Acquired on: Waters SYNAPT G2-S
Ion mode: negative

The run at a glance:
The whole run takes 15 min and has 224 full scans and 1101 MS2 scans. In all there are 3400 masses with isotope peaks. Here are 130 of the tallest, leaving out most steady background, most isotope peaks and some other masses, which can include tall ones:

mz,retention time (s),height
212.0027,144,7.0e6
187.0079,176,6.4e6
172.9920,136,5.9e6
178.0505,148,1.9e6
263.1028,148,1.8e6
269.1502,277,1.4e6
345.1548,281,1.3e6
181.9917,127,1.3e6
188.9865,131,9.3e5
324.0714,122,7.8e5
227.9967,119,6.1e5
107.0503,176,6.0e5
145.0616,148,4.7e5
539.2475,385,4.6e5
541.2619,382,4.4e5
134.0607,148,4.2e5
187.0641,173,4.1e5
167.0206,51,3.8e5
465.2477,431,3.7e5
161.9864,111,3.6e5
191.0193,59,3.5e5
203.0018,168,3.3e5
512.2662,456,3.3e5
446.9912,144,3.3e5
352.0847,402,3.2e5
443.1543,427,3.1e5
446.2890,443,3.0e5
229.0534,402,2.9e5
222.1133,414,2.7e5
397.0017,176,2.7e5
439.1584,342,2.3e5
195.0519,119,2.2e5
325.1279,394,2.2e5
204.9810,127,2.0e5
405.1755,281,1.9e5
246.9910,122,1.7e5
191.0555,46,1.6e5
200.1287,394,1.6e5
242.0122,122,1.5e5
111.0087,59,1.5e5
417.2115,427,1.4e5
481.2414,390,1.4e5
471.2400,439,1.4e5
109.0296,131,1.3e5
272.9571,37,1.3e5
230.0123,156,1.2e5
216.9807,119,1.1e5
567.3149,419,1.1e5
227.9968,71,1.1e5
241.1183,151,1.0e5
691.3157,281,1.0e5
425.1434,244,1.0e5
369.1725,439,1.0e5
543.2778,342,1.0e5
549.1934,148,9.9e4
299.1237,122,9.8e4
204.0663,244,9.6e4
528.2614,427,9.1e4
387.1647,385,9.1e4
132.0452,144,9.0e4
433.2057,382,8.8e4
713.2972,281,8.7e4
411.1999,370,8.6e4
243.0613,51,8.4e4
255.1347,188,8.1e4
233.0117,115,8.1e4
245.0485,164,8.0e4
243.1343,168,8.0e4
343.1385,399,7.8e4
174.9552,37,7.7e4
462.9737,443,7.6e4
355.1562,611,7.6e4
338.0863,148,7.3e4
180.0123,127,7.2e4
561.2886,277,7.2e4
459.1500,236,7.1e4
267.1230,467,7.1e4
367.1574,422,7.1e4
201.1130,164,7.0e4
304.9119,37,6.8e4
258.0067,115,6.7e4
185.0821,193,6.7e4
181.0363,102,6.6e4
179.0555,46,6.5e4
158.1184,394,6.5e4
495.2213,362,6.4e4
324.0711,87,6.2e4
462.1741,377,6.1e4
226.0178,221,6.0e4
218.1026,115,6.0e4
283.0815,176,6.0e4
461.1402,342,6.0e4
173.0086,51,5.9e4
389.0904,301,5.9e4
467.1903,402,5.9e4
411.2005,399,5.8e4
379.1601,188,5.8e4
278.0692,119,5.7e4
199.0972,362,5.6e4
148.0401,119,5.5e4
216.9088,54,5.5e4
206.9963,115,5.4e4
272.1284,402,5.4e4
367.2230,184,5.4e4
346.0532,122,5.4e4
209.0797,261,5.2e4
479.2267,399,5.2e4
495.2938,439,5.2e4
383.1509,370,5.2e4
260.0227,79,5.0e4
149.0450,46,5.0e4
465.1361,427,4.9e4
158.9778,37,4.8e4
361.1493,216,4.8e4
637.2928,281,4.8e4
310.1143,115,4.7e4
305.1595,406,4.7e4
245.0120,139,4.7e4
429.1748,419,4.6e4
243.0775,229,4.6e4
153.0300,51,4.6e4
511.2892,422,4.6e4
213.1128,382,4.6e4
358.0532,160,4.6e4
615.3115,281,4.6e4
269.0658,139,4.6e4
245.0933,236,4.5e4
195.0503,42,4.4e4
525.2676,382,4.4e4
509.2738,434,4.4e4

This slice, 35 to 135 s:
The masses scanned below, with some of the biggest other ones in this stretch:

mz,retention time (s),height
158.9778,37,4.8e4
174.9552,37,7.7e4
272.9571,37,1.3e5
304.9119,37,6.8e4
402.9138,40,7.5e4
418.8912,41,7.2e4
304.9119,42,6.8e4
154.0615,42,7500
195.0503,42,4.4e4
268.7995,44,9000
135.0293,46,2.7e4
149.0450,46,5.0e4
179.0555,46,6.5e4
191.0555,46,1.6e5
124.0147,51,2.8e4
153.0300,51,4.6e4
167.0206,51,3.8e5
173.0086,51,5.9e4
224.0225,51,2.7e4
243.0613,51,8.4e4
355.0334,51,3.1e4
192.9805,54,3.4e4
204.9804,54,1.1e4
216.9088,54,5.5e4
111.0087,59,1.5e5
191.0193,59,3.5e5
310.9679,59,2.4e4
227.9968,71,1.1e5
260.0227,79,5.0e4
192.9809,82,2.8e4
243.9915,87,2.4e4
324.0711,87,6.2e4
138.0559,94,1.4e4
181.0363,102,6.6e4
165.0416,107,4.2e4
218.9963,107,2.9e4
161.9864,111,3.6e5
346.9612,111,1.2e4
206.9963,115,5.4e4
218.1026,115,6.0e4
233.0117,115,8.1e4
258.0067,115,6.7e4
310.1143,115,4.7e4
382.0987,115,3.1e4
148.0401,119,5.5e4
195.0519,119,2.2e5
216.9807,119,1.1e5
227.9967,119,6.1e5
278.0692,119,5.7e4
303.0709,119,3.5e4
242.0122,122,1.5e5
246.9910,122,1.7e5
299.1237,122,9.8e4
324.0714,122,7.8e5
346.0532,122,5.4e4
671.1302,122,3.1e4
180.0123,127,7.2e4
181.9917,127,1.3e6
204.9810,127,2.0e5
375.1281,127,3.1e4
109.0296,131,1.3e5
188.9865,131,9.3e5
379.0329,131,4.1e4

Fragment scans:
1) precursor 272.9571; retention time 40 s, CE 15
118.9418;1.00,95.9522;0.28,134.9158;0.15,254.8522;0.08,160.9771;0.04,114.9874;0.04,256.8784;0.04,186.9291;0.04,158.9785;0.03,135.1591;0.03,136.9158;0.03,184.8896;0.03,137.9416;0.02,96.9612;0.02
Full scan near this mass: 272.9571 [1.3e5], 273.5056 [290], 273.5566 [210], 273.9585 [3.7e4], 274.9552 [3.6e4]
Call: Likely inorganic or metal-containing ion. Estimated probability 0.80.

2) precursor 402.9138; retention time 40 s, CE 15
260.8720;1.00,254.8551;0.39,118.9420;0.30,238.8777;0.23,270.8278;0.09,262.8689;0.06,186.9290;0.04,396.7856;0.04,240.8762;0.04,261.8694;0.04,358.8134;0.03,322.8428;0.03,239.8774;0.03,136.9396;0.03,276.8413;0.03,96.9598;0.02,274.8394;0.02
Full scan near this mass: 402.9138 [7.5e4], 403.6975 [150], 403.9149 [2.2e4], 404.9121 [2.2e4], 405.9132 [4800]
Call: Likely inorganic or metal-containing ion. Estimated probability 0.80.

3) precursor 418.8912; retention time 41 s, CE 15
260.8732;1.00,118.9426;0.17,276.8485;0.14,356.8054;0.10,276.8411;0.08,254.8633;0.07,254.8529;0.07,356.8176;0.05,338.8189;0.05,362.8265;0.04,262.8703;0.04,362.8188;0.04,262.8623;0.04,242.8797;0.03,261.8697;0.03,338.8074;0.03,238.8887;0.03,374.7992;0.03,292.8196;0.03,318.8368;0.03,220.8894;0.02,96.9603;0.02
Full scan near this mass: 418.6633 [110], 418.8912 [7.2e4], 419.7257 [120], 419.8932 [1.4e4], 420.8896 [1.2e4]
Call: Likely inorganic or metal-containing ion. Estimated probability 0.80.

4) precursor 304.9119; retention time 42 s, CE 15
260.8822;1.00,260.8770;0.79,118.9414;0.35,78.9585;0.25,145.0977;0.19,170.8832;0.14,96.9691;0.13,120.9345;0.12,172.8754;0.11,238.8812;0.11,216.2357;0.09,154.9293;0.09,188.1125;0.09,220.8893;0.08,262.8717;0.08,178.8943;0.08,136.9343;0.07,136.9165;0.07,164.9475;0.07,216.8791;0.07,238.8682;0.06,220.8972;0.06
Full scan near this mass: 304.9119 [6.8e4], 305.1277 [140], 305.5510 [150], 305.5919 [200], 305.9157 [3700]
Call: Likely inorganic or metal-containing ion. Estimated probability 0.80.

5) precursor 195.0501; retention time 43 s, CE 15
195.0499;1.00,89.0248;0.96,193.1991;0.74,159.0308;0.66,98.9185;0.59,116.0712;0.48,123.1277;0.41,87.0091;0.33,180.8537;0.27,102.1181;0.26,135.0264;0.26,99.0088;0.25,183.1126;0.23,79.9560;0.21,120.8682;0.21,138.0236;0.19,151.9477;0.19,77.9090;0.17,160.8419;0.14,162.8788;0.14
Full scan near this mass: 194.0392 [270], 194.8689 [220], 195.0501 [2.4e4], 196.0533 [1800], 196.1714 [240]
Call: Ion formula probably C6H11O7-. Some main peaks are unassigned, so the spectrum may be mixed.

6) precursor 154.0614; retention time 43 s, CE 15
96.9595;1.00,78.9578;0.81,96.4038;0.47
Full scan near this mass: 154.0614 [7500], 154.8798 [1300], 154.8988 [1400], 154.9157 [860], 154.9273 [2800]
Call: Composition C6H8N3O2-; not identified further. A better scan would help confirm this. Some main peaks are unassigned, so the spectrum may be mixed.

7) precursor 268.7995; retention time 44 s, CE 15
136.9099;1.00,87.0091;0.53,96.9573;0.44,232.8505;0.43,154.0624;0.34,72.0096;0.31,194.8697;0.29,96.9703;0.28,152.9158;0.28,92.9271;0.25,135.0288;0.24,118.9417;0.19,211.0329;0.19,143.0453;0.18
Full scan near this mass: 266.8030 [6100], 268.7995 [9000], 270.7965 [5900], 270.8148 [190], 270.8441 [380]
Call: No formula scored well. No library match.

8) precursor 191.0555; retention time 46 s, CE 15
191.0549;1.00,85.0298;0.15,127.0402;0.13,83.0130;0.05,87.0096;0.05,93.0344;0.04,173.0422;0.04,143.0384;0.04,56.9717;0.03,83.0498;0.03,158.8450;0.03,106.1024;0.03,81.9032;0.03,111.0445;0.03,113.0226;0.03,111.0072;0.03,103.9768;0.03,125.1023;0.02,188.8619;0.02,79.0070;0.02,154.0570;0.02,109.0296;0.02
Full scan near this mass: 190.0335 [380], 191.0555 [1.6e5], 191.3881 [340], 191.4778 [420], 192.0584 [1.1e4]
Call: Ion C7H11O6-, likely [M-H]- of C7H12O6; structure open.

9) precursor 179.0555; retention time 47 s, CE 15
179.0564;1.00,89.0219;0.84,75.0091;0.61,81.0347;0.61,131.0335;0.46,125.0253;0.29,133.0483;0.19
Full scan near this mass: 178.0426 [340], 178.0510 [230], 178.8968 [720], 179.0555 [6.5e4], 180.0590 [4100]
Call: Composition C6H11O6-; not identified further. Estimated probability 1.00.
Assigned peaks:
m/z 75.0091 C2H3O3-
m/z 81.0347 C5H5O-
m/z 125.0253 C6H5O3-
m/z 179.0564 C6H11O6- precursor

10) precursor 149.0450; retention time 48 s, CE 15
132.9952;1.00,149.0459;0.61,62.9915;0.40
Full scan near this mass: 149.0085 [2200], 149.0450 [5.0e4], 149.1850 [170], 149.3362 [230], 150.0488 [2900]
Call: Composition C5H9O5-; not identified further. A better scan would help confirm this. Some main peaks are unassigned, so the spectrum may be mixed.

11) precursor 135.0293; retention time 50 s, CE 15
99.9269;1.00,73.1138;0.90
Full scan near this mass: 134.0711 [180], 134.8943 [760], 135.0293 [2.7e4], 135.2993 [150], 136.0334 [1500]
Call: Composition C4H7O5-; not identified further. A better scan would help confirm this. Some main peaks are unassigned, so the spectrum may be mixed.

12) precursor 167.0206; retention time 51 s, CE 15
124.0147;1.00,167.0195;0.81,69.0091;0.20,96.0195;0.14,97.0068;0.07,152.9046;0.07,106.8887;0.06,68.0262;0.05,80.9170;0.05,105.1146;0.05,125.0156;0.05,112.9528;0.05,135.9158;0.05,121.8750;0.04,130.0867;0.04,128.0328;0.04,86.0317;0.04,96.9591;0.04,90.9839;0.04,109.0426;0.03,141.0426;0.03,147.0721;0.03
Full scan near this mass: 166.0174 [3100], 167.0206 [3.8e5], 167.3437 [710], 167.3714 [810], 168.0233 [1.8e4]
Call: Neutral losses: HNCO to 124.0147. Ranked ion formulas (unconfirmed): C5H3N4O3-, score 0.78. If right, neutral C5H4N4O3, [M-H]-. Assuming C5H3N4O3-: assigned ions: 124.0147 C4H2N3O2-, 96.0195 C3H2N3O-, 69.0091 C2HN2O-. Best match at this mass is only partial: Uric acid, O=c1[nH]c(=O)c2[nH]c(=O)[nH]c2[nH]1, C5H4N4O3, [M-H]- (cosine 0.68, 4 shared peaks).

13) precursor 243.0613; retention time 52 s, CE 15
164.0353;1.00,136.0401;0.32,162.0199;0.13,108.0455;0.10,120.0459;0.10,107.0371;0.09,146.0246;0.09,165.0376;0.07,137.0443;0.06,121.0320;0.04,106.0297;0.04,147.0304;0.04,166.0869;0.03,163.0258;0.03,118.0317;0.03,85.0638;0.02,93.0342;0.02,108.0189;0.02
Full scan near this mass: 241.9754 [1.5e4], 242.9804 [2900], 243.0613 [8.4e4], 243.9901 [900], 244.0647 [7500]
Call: [M-H]- of C9H12N2O6, probably Pseudouridine, O=c1[nH]cc(C2OC(CO)C(O)C2O)c(=O)[nH]1. Estimated probability 0.88. Class: Nucleoside and nucleotide analogues. A better scan would help confirm this.
Possible structures for C9H12N2O6 [M-H]- (probability):
Pseudouridine, O=c1[nH]cc(C2OC(CO)C(O)C2O)c(=O)[nH]1 (88%)
something else (12%)
Assigned peaks:
m/z 106.0297 C6H4NO-
m/z 108.0455 C6H6NO-
m/z 120.0459 C7H6NO-
m/z 136.0401 C7H6NO2-
m/z 164.0353 C8H6NO3-

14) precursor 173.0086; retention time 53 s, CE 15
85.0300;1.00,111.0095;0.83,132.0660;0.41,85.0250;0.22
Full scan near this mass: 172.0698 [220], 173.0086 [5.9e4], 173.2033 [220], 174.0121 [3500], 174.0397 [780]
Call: Ion C6H5O6-, likely [M-H]- of C6H6O6; structure open. Estimated probability 0.74.
Possible structures (probability):
5-oxooxolane-2,3-dicarboxylic acid, O=C1CC(C(=O)O)C(C(=O)O)O1 as [M-H]- (5%)
2,2-diformylbutanedioic acid, O=CC(C=O)(CC(=O)O)C(=O)O as [M-H]- (5%)
Citric acid, O=C(O)CC(O)(CC(=O)O)C(=O)O as [M-H-H2O]- (4%)
something else (86%)
Assigned peaks:
m/z 85.0300 C4H5O2-
m/z 111.0095 C5H3O3-

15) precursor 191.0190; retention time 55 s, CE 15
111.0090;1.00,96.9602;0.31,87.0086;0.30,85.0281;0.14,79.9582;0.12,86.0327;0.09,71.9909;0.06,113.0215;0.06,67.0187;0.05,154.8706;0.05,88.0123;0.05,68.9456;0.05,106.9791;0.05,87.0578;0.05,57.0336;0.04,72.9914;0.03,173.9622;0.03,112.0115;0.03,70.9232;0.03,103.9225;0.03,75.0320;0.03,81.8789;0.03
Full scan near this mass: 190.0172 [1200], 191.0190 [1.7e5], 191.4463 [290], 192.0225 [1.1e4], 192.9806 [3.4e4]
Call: [M-H]- of C6H8O7; best candidate, uncertain: Citric acid, O=C(O)CC(O)(CC(=O)O)C(=O)O. Estimated probability 0.56.
Possible structures for C6H8O7 [M-H]- (probability):
Citric acid, O=C(O)CC(O)(CC(=O)O)C(=O)O (56%)
2-(dioxiran-3-ylmethyl)-2-hydroxybutanedioic acid, O=C(O)CC(O)(CC1OO1)C(=O)O (11%)
2-(1-hydroperoxyethenyl)-2-hydroxybutanedioic acid, C=C(OO)C(O)(CC(=O)O)C(=O)O (4%)
something else (29%)
Assigned peaks:
m/z 67.0187 C4H3O-
m/z 87.0086 C3H3O3-
m/z 111.0090 C5H3O3-

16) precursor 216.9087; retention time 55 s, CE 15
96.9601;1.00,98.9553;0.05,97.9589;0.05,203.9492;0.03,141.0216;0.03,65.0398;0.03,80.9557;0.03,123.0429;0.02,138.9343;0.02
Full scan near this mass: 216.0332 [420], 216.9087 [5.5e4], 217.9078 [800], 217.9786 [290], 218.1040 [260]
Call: Likely inorganic or metal-containing ion. Estimated probability 0.80.

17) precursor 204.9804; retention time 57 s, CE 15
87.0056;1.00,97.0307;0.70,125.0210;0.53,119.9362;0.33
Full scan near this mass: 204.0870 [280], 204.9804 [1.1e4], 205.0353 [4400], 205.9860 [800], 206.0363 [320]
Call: Ion formula probably C6H5O6S-. Some main peaks are unassigned, so the spectrum may be mixed.

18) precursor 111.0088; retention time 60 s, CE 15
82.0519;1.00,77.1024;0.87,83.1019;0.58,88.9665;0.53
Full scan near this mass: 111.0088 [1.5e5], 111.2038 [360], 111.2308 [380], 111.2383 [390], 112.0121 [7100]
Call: Appears at about the same time as scan 15, whose fragments include this mass, so it may be a piece formed before the scan. From this scan alone: Composition C5H3O3-; not identified further. Some main peaks are unassigned, so the spectrum may be mixed.

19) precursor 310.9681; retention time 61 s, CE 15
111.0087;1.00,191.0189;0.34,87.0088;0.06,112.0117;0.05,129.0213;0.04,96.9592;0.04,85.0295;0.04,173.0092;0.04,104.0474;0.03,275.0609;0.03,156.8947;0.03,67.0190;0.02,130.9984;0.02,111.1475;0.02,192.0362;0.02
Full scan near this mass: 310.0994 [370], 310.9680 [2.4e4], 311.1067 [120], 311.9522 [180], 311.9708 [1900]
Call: No formula scored well. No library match.

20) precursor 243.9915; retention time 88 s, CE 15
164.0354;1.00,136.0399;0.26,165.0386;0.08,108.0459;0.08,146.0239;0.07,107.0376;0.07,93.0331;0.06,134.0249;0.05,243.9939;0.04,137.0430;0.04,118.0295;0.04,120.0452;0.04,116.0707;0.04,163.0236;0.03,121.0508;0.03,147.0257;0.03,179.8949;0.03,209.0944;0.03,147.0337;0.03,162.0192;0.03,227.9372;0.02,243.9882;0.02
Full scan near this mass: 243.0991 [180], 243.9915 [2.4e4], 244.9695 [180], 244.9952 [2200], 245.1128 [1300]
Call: Ion C8H6NO6S-, likely [M-H]- of C8H7NO6S; structure open. Estimated probability 0.96.
Assigned peaks:
m/z 108.0459 C6H6NO-
m/z 118.0295 C7H4NO-
m/z 120.0452 C7H6NO-
m/z 134.0249 C7H4NO2-
m/z 136.0399 C7H6NO2-
m/z 164.0354 C8H6NO3-
m/z 243.9939 C8H6NO6S- precursor

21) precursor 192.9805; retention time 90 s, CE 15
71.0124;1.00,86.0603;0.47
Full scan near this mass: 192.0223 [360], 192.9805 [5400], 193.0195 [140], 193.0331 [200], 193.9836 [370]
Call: Composition C5H5O6S-; not identified further. A better scan would help confirm this.

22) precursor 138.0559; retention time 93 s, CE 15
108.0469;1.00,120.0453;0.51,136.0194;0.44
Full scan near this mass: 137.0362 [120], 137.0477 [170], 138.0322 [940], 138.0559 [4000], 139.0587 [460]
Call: Ion C7H8NO2-, likely [M-H]- of C7H9NO2; structure open. Estimated probability 0.91.
Possible structures for C7H9NO2 [M-H]- (probability):
Verrucarin E, CC(=O)c1c[nH]cc1CO (5%)
2-(hydroxymethyl)-1,2-dihydropyridine-6-carbaldehyde, O=CC1=CC=CC(CO)N1 (5%)
2-(Hydroxymethyl)-6-methylpyridin-3-ol, Cc1ccc(O)c(CO)n1 (4%)
something else (86%)
Assigned peaks:
m/z 108.0469 C6H6NO-
m/z 120.0453 C7H6NO-

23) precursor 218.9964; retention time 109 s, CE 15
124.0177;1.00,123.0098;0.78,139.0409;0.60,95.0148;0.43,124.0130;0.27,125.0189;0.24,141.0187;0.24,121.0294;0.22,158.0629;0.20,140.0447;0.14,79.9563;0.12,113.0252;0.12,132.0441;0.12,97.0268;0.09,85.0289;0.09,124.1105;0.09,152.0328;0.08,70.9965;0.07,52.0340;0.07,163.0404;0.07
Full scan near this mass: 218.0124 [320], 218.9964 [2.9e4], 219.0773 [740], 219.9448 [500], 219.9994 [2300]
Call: Ion formula probably C7H7O6S-. Estimated probability 0.69.
Possible structures for C7H8O6S [M-H]- (probability):
Methylpyrogallol sulfate 2, COc1cccc(OS(=O)(=O)O)c1O (17%)
2-methylpyrogallol sulfate, COc1c(O)cccc1OS(=O)(=O)O (8%)
Methylpyrogallol sulfate 1, COc1cccc(O)c1OS(=O)(=O)O (5%)
2,5-dihydroxy-4-methoxybenzenesulfonic acid, COc1cc(O)c(S(=O)(=O)O)cc1O (4%)
something else (66%)
Assigned peaks:
m/z 70.9965 C3H3S-
m/z 85.0289 C4H5O2-
m/z 95.0148 C5H3O2-
m/z 113.0252 C5H5O3-
m/z 121.0294 C7H5O2-
m/z 139.0409 C7H7O3-
m/z 141.0187 C6H5O4-

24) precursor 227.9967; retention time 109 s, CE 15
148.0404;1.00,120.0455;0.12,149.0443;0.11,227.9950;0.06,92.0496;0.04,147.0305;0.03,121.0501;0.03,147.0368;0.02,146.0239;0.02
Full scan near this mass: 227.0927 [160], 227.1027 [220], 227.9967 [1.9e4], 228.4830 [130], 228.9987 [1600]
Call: Composition C8H6NO5S-; not identified further. Estimated probability 1.00.
Assigned peaks:
m/z 120.0455 C7H6NO-
m/z 148.0404 C8H6NO2-
m/z 227.9950 C8H6NO5S- precursor

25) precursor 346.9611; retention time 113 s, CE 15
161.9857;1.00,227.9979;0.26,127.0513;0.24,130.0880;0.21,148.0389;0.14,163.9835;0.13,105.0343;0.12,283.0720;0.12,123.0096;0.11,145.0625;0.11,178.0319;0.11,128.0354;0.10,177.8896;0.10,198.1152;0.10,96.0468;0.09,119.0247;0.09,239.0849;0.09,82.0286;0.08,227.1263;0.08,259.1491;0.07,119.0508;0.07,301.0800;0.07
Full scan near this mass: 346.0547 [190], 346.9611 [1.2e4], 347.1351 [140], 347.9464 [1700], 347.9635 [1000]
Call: No formula scored well. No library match.

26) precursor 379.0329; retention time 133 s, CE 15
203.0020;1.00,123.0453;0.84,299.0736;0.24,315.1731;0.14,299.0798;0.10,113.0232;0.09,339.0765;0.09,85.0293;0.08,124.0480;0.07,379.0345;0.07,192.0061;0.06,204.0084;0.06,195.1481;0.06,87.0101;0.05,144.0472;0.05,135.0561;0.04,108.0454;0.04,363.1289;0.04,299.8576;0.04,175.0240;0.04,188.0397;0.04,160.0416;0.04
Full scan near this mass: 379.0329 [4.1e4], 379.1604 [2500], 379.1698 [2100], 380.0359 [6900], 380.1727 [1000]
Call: Ion C13H15O11S-, likely [M-H]- of C13H16O11S; structure open. Estimated probability 0.93.
Assigned peaks:
m/z 85.0293 C4H5O2-
m/z 87.0101 C3H3O3-
m/z 113.0232 C5H5O3-
m/z 123.0453 C7H7O2-
m/z 203.0020 C7H7O5S-
m/z 299.0798 C13H15O8-
m/z 379.0345 C13H15O11S- precursor

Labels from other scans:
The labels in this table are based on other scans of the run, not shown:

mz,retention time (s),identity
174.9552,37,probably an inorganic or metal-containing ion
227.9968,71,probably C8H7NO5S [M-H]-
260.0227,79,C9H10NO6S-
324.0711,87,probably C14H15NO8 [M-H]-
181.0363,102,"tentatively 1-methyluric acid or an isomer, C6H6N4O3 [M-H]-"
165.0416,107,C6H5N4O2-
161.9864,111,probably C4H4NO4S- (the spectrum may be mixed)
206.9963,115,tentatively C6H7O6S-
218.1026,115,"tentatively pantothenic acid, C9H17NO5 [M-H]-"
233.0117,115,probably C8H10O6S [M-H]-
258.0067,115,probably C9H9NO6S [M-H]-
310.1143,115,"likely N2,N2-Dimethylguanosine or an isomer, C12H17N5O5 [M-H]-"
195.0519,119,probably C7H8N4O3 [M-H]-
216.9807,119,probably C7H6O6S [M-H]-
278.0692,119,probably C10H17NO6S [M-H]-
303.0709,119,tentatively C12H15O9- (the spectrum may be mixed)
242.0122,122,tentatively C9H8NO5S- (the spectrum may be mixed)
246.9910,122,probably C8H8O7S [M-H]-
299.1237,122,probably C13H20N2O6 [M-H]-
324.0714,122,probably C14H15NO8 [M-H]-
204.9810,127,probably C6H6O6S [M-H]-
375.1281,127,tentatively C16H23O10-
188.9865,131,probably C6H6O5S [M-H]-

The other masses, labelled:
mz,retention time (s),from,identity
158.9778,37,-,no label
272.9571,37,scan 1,probably an inorganic or metal-containing ion
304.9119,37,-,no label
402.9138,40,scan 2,probably an inorganic or metal-containing ion
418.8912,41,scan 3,probably an inorganic or metal-containing ion
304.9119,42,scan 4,probably an inorganic or metal-containing ion
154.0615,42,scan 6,probably C6H8N3O2- (the spectrum may be mixed)
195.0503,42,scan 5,tentatively C6H11O7- (the spectrum may be mixed)
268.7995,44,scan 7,no label
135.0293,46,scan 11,probably C4H7O5- (the spectrum may be mixed)
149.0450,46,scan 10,probably C5H9O5- (the spectrum may be mixed)
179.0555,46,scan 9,C6H11O6-
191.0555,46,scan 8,probably C7H12O6 [M-H]-
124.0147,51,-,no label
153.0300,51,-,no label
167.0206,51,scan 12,no label
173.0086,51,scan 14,probably C6H6O6 [M-H]-
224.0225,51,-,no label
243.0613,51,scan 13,"likely Pseudouridine, C9H12N2O6 [M-H]-"
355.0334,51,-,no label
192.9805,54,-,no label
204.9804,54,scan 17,tentatively C6H5O6S- (the spectrum may be mixed)
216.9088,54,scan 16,probably an inorganic or metal-containing ion
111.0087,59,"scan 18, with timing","C5H3O3-, probably an in-source fragment of the molecule that gives 191.0193 (tentatively Citric acid)"
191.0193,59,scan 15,"tentatively Citric acid, C6H8O7 [M-H]-"
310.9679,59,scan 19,no label
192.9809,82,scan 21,probably C5H5O6S-
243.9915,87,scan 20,probably C8H7NO6S [M-H]-
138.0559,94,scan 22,probably C7H9NO2 [M-H]-
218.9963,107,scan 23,tentatively C7H7O6S-
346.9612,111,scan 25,no label
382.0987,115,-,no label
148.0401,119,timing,probably an in-source fragment of the molecule that gives 227.9967 (C8H6NO5S-)
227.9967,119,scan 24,C8H6NO5S-
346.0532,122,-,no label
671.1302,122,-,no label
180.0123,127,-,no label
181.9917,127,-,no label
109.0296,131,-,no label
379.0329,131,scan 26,probably C13H16O11S [M-H]-

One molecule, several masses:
- At 59 s, 2 masses probably come from one molecule, tentatively Citric acid (C6H8O7): 191.0193 [M-H]- and 111.0087 fragment.